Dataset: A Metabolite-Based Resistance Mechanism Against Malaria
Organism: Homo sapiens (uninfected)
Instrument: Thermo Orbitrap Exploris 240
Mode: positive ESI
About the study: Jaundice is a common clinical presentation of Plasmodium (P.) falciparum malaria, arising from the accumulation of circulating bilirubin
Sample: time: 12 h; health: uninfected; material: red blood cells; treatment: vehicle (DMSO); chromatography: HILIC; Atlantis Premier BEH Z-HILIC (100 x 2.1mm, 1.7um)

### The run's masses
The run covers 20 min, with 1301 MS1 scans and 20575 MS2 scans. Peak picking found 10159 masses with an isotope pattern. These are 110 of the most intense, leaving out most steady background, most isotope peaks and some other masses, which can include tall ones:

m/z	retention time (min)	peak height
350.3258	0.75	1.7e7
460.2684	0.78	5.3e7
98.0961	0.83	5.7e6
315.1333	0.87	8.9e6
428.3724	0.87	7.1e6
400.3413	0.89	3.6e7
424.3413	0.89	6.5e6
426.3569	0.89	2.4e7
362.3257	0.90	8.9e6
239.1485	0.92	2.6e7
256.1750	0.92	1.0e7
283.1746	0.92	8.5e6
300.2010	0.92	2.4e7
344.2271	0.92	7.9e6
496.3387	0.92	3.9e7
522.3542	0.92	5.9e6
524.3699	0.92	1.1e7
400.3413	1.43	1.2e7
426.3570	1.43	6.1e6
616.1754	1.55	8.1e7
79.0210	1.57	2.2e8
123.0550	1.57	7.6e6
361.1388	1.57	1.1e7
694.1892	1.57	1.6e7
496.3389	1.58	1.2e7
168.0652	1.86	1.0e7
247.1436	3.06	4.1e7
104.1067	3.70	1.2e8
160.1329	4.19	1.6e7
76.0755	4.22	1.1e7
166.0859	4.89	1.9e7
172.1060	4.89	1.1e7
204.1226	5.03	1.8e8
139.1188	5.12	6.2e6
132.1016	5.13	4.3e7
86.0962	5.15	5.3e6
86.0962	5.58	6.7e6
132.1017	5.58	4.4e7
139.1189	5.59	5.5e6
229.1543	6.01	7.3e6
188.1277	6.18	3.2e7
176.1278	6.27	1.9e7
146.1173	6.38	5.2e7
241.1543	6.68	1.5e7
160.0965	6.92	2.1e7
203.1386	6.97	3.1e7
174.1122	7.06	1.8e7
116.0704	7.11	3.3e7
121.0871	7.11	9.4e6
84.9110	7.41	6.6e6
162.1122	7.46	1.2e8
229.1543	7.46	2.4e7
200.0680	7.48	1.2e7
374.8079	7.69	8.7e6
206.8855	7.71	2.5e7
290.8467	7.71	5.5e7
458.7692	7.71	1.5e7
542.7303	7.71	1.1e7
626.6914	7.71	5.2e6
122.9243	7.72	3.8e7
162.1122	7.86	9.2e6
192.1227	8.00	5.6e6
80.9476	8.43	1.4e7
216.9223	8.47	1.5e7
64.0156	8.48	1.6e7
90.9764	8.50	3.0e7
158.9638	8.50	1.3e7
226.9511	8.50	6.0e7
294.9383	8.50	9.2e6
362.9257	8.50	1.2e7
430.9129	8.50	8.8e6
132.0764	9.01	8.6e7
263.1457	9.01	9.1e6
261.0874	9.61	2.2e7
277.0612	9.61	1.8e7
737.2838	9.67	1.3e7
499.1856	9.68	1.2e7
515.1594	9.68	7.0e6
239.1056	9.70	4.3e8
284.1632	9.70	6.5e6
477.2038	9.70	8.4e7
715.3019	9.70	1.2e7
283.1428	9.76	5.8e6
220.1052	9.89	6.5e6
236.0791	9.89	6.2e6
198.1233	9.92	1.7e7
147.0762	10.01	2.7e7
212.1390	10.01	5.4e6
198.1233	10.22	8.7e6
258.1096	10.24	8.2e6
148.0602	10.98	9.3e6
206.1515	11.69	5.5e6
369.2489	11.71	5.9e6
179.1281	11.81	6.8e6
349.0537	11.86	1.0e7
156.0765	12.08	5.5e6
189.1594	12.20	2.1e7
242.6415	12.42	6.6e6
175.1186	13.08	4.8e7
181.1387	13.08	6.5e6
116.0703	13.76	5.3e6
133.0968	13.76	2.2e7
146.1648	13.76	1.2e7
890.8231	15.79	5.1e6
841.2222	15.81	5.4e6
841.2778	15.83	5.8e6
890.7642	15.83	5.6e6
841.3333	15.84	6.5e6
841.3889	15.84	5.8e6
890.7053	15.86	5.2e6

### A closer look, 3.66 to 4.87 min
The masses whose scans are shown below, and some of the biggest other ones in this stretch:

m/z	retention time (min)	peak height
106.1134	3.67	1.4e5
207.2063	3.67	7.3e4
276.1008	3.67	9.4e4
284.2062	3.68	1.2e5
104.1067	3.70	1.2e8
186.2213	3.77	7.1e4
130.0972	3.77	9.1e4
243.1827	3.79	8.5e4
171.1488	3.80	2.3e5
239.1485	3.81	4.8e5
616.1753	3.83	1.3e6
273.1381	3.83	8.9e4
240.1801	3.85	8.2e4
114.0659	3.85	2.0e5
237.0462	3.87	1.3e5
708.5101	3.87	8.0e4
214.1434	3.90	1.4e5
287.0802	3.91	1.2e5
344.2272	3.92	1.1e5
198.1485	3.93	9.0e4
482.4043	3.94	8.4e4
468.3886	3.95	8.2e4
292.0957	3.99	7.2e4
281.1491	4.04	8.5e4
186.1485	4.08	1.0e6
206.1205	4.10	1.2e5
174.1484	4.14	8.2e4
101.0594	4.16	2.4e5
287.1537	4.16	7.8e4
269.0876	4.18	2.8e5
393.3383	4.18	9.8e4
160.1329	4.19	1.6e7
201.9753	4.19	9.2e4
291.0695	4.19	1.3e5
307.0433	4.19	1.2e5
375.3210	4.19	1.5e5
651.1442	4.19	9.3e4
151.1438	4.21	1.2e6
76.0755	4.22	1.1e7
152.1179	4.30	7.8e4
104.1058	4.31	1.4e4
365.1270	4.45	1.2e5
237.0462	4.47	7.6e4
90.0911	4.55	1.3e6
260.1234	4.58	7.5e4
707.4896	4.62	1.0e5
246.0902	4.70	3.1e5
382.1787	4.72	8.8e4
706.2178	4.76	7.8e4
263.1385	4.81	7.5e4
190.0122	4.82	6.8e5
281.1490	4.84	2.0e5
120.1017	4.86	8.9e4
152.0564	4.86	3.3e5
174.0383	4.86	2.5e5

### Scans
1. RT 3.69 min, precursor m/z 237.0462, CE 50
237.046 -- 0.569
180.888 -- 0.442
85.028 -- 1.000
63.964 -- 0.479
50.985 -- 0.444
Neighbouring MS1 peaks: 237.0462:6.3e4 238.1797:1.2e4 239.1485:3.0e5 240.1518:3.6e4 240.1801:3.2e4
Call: Reads as inorganic or metal-containing ion. Confidence 0.65.

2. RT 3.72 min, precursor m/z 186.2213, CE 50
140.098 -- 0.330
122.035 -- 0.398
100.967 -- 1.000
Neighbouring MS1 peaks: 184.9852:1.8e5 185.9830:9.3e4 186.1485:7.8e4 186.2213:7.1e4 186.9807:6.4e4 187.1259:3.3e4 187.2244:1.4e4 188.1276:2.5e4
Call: Best ion formula, uncertain: C12H28N+. Much of the strong signal is not assigned to this ion. The spectrum may be mixed.

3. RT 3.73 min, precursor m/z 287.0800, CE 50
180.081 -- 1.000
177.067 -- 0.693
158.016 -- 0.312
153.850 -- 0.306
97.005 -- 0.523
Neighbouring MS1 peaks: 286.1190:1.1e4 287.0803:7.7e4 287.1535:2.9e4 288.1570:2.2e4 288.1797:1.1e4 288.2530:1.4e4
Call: Best ion formula, uncertain: C9H21O6P2+. A better scan would help confirm this.

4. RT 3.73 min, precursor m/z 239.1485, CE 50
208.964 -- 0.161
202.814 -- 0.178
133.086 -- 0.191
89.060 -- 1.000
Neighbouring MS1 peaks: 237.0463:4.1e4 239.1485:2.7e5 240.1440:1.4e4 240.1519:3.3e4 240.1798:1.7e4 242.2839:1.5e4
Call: Tentatively pentaethylene glycol, OCCOCCOCCOCCOCCO (C10H22O6, [M+H]+). Confidence 0.59.
Structure candidates for C10H22O6 [M+H]+, most likely first:
pentaethylene glycol, OCCOCCOCCOCCOCCO 0.59
other 0.41
Fragment ions:
133.086 C6H13O3+
89.060 C4H9O2+

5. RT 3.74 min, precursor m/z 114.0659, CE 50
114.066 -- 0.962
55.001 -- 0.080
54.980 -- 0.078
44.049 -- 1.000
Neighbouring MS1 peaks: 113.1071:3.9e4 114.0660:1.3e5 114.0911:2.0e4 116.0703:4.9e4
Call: Ion C4H8N3O+, likely [M+H]+ of C4H7N3O; structure open. Confidence 0.83.
Structure candidates for C4H7N3O [M+H]+, most likely first:
Creatinine, CN1CC(=O)NC1=N 0.37
other 0.63
Fragment ions:
114.066 C4H8N3O+ (precursor)
44.049 C2H6N+

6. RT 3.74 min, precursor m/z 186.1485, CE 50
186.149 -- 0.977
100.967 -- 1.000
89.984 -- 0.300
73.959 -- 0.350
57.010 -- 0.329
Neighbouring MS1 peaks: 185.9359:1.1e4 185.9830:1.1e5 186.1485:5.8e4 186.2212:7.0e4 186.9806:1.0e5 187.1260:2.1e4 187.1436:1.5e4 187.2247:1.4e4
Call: Best ion formula, uncertain: C10H20NO2+. Much of the strong signal is not assigned to this ion. The spectrum may be mixed.

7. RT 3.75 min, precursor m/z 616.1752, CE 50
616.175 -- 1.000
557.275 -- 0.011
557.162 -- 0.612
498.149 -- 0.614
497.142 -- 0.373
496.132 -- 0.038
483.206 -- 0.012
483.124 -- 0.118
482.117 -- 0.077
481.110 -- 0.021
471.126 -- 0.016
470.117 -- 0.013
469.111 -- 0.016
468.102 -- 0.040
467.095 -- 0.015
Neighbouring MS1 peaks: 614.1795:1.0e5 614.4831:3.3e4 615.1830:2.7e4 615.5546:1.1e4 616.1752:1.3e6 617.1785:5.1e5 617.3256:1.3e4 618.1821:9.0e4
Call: Formula candidates: C24H36NNaO14P+ 0.31. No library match.

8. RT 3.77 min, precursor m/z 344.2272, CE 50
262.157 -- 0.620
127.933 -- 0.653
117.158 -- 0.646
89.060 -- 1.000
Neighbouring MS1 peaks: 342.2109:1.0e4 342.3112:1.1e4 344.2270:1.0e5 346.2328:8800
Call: Tentatively heptaethylene glycol, OCCOCCOCCOCCOCCOCCOCCO (C14H30O8, [M+NH4]+). Much of the strong signal is not assigned to this ion.

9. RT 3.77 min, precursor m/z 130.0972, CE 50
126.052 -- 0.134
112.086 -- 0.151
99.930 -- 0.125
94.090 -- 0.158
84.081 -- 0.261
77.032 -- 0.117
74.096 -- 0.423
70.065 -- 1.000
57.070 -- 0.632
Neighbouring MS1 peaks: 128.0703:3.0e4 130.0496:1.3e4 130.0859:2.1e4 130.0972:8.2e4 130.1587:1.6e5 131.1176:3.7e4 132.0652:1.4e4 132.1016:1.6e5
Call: Ion C5H12N3O+, likely [M+H]+ of C5H11N3O; structure open. Confidence 0.76. The spectrum may be mixed.
Fragment ions:
112.086 C5H10N3+
74.096 C4H12N+
70.065 C4H8N+
57.070 C4H9+

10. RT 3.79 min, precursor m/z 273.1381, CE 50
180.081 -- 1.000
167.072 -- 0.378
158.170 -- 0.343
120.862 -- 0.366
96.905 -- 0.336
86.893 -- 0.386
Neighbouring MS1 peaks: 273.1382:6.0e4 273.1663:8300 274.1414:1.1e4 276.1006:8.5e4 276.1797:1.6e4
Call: Composition C19H17N2+; not identified further. A better scan would help confirm this. Much of the strong signal is not assigned to this ion.

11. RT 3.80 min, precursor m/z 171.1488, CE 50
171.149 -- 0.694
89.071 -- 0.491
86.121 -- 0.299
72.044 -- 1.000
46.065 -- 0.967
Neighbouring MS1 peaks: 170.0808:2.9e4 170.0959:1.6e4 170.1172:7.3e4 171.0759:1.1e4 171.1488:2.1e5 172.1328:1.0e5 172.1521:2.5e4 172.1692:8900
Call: Ion C9H19N2O+, likely [M+H]+ of C9H18N2O; structure open. Confidence 0.80. Class: Organic carbonic acids and derivatives.
Structure candidates for C9H18N2O [M+H]+, most likely first:
3-Cyclohexyl-1,1-dimethylurea, CN(C)C(=O)NC1CCCCC1 0.15
other 0.85
Fragment ions:
171.149 C9H19N2O+ (precursor)
89.071 C3H9N2O+
72.044 C3H6NO+
46.065 C2H8N+

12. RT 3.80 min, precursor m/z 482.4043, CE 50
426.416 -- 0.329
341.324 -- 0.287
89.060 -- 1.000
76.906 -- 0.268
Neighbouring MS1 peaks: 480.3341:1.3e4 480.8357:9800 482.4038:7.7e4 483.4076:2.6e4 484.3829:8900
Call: Ion C25H56NO7+, likely [M+NH4]+ of C25H52O7; structure open. Confidence 0.91. Class: Organooxygen compounds. A better scan would help confirm this.
Structure candidates for C25H52O7 [M+NH4]+, most likely first:
CCCCCCCCCCCCCOCCOCCOCCOCCOCCOCCO 0.46
CC(C)CCCCCCCCCCOCCOCCOCCOCCOCCOCCO 0.03
other 0.51

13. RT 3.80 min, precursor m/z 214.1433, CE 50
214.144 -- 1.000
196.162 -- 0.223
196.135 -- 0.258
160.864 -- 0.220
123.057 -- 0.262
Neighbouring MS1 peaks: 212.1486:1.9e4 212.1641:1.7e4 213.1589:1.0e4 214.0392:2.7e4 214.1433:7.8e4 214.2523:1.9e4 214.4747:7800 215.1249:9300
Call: Best ion formula, uncertain: C11H20NO3+. A better scan would help confirm this.

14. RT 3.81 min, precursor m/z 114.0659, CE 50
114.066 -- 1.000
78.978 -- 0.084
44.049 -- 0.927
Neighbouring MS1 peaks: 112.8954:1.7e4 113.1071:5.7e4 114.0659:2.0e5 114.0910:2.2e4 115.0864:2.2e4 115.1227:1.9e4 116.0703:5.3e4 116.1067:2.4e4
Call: [M+H]+ of C4H7N3O, probably Creatinine, CN1CC(=O)NC1=N. A better scan would help confirm this. Confidence 0.74.
Structure candidates for C4H7N3O [M+H]+, most likely first:
Creatinine, CN1CC(=O)NC1=N 0.74
other 0.26
Fragment ions:
114.066 C4H8N3O+ (precursor)
44.049 C2H6N+

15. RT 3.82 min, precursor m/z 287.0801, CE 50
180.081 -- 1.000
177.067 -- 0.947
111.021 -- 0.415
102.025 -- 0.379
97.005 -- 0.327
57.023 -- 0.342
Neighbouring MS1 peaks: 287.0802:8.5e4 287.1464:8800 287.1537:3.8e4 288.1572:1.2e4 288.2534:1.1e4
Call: Best ion formula, uncertain: C9H21O6P2+. A better scan would help confirm this.

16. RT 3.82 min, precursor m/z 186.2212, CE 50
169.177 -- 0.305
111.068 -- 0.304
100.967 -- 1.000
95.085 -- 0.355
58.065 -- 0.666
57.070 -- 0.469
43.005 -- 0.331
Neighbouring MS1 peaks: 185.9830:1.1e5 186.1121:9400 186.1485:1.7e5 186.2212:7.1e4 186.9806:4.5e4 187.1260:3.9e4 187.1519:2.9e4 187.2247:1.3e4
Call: Composition C12H28N+; not identified further. The spectrum may be mixed.

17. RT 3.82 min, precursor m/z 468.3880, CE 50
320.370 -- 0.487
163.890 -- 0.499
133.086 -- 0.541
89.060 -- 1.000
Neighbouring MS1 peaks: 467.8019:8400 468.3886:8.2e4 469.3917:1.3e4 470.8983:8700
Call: Ion C24H54NO7+, likely [M+NH4]+ of C24H50O7; structure open. A better scan would help confirm this. Confidence 0.92.
Structure candidates for C24H50O7 [M+NH4]+, most likely first:
Hexaethylene glycol monododecyl ether, CCCCCCCCCCCCOCCOCCOCCOCCOCCOCCO 0.42
other 0.58

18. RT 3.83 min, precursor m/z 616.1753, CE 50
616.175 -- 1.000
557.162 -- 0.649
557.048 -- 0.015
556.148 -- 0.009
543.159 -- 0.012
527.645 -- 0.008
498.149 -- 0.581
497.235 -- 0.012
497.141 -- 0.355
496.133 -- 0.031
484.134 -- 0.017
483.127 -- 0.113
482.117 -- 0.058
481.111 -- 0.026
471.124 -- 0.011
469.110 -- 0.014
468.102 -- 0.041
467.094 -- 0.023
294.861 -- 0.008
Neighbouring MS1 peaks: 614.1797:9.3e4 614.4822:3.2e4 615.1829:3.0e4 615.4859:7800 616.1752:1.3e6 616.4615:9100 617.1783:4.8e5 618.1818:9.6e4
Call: Formula candidates: C24H36NNaO14P+ 0.32. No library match.

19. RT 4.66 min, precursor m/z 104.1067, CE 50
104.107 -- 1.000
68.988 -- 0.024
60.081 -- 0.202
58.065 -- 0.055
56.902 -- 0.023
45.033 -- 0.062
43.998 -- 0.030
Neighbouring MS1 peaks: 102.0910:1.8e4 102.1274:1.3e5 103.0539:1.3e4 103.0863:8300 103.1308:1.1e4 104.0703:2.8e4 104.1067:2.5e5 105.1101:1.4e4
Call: Best structure, with high confidence: Choline, C[N+](C)(C)CCO (C5H14NO, [M]+). Confidence 0.92. Class: Organonitrogen compounds.
Structure candidates for C5H14NO [M]+, most likely first:
Choline, C[N+](C)(C)CCO 0.92
other 0.08
Fragment ions:
104.107 C5H14NO+ (precursor)
60.081 C3H10N+ protonated trimethylamine
58.065 C3H8N+ dimethyliminium
45.033 C2H5O+

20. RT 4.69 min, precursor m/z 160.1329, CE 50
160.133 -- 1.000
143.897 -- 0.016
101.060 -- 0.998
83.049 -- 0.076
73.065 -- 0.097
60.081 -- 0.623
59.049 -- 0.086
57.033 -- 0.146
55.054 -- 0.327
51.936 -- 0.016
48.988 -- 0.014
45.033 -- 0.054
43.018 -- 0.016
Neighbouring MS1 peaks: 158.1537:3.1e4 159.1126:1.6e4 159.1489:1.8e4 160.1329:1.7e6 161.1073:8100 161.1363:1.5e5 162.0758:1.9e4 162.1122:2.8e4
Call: Composition C8H18NO2+; not identified further. Confidence 1.00.
Fragment ions:
160.133 C8H18NO2+ (precursor)
101.060 C5H9O2+
83.049 C5H7O+
73.065 C4H9O+
60.081 C3H10N+
59.049 C3H7O+
57.033 C3H5O+
55.054 C4H7+
45.033 C2H5O+

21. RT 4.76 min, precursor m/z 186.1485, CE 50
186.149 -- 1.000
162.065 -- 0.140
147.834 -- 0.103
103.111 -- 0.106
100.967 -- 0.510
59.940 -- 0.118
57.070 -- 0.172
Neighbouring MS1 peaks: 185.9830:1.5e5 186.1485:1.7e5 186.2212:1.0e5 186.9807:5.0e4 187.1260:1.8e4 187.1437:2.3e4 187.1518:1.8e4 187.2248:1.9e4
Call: Best ion formula, uncertain: C10H20NO2+. The spectrum may be mixed.

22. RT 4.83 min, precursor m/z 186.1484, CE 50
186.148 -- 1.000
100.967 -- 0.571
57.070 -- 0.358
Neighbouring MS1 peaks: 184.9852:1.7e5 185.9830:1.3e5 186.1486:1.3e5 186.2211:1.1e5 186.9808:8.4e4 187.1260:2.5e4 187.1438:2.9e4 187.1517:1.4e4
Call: Best ion formula, uncertain: C10H20NO2+. The spectrum may be mixed.

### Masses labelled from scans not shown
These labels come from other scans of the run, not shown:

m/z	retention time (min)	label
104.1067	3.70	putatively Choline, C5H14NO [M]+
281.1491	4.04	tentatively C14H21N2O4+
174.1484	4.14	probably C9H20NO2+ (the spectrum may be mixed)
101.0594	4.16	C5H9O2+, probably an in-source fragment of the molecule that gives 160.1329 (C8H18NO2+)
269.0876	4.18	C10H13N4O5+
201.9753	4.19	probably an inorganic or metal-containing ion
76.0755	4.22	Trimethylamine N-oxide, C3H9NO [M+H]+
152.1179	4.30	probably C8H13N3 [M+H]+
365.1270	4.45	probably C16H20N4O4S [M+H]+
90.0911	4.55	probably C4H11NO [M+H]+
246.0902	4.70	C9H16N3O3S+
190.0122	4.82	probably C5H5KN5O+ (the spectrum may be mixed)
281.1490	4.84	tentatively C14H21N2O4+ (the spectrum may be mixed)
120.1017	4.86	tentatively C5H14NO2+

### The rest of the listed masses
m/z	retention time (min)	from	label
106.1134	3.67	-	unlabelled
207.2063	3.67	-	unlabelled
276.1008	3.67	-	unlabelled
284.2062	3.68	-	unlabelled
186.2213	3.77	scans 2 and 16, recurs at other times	tentatively C12H28N+ (the spectrum may be mixed) (perhaps background, or a peak's tail)
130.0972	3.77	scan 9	probably C5H11N3O [M+H]+ (the spectrum may be mixed)
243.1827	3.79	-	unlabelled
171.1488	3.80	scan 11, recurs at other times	probably C9H18N2O [M+H]+ (perhaps background, or a peak's tail)
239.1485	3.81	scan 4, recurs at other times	tentatively pentaethylene glycol, C10H22O6 [M+H]+, usually a lab contaminant (perhaps background, or a peak's tail)
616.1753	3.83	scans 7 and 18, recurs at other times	unlabelled (perhaps background, or a peak's tail)
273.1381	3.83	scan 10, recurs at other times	probably C19H17N2+ (the spectrum may be mixed) (perhaps background, or a peak's tail)
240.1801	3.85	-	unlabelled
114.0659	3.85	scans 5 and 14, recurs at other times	likely Creatinine, C4H7N3O [M+H]+ (perhaps background, or a peak's tail)
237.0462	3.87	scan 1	probably an inorganic or metal-containing ion
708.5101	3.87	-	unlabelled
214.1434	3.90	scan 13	tentatively C11H20NO3+
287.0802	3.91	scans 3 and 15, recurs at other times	tentatively C9H21O6P2+ (perhaps background, or a peak's tail)
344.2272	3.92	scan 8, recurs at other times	tentatively heptaethylene glycol, C14H30O8 [M+NH4]+ (the spectrum may be mixed), usually a lab contaminant (perhaps background, or a peak's tail)
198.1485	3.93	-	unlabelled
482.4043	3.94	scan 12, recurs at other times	probably C25H52O7 [M+NH4]+ (perhaps background, or a peak's tail)
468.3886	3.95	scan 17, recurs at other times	probably C24H50O7 [M+NH4]+ (perhaps background, or a peak's tail)
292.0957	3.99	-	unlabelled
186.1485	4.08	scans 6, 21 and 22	tentatively C10H20NO2+ (the spectrum may be mixed)
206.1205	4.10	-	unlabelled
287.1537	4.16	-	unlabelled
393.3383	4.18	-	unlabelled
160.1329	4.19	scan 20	C8H18NO2+
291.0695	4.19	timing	probably [M+Na]+ of the molecule that gives 269.0876 (C10H12N4O5)
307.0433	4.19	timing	probably [M+K]+ of the molecule that gives 269.0876 (C10H12N4O5)
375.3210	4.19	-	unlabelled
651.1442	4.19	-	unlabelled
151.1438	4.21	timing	probably [2M+H]+ of the molecule that gives 76.0755 (Trimethylamine N-oxide)
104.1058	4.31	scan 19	Choline, C5H14NO [M]+
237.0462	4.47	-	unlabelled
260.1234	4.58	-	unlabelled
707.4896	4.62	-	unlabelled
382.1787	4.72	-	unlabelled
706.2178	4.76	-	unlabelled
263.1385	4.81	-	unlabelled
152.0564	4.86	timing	probably [M+H]+ of the molecule that gives 190.0122 (C5H5N5O)
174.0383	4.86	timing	probably [M+Na]+ of the molecule that gives 190.0122 (C5H5N5O)

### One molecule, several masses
- At 4.18 min, 3 masses probably come from one molecule, C10H12N4O5: 269.0876 [M+H]+, 291.0695 [M+Na]+ and 307.0433 [M+K]+.
- At 4.22 min, 2 masses probably come from one molecule, Trimethylamine N-oxide (C3H9NO): 76.0755 [M+H]+ and 151.1438 [2M+H]+.
- At 4.82 min, 3 masses probably come from one molecule, C5H5N5O: 190.0122 [M+K]+, 152.0564 [M+H]+ and 174.0383 [M+Na]+.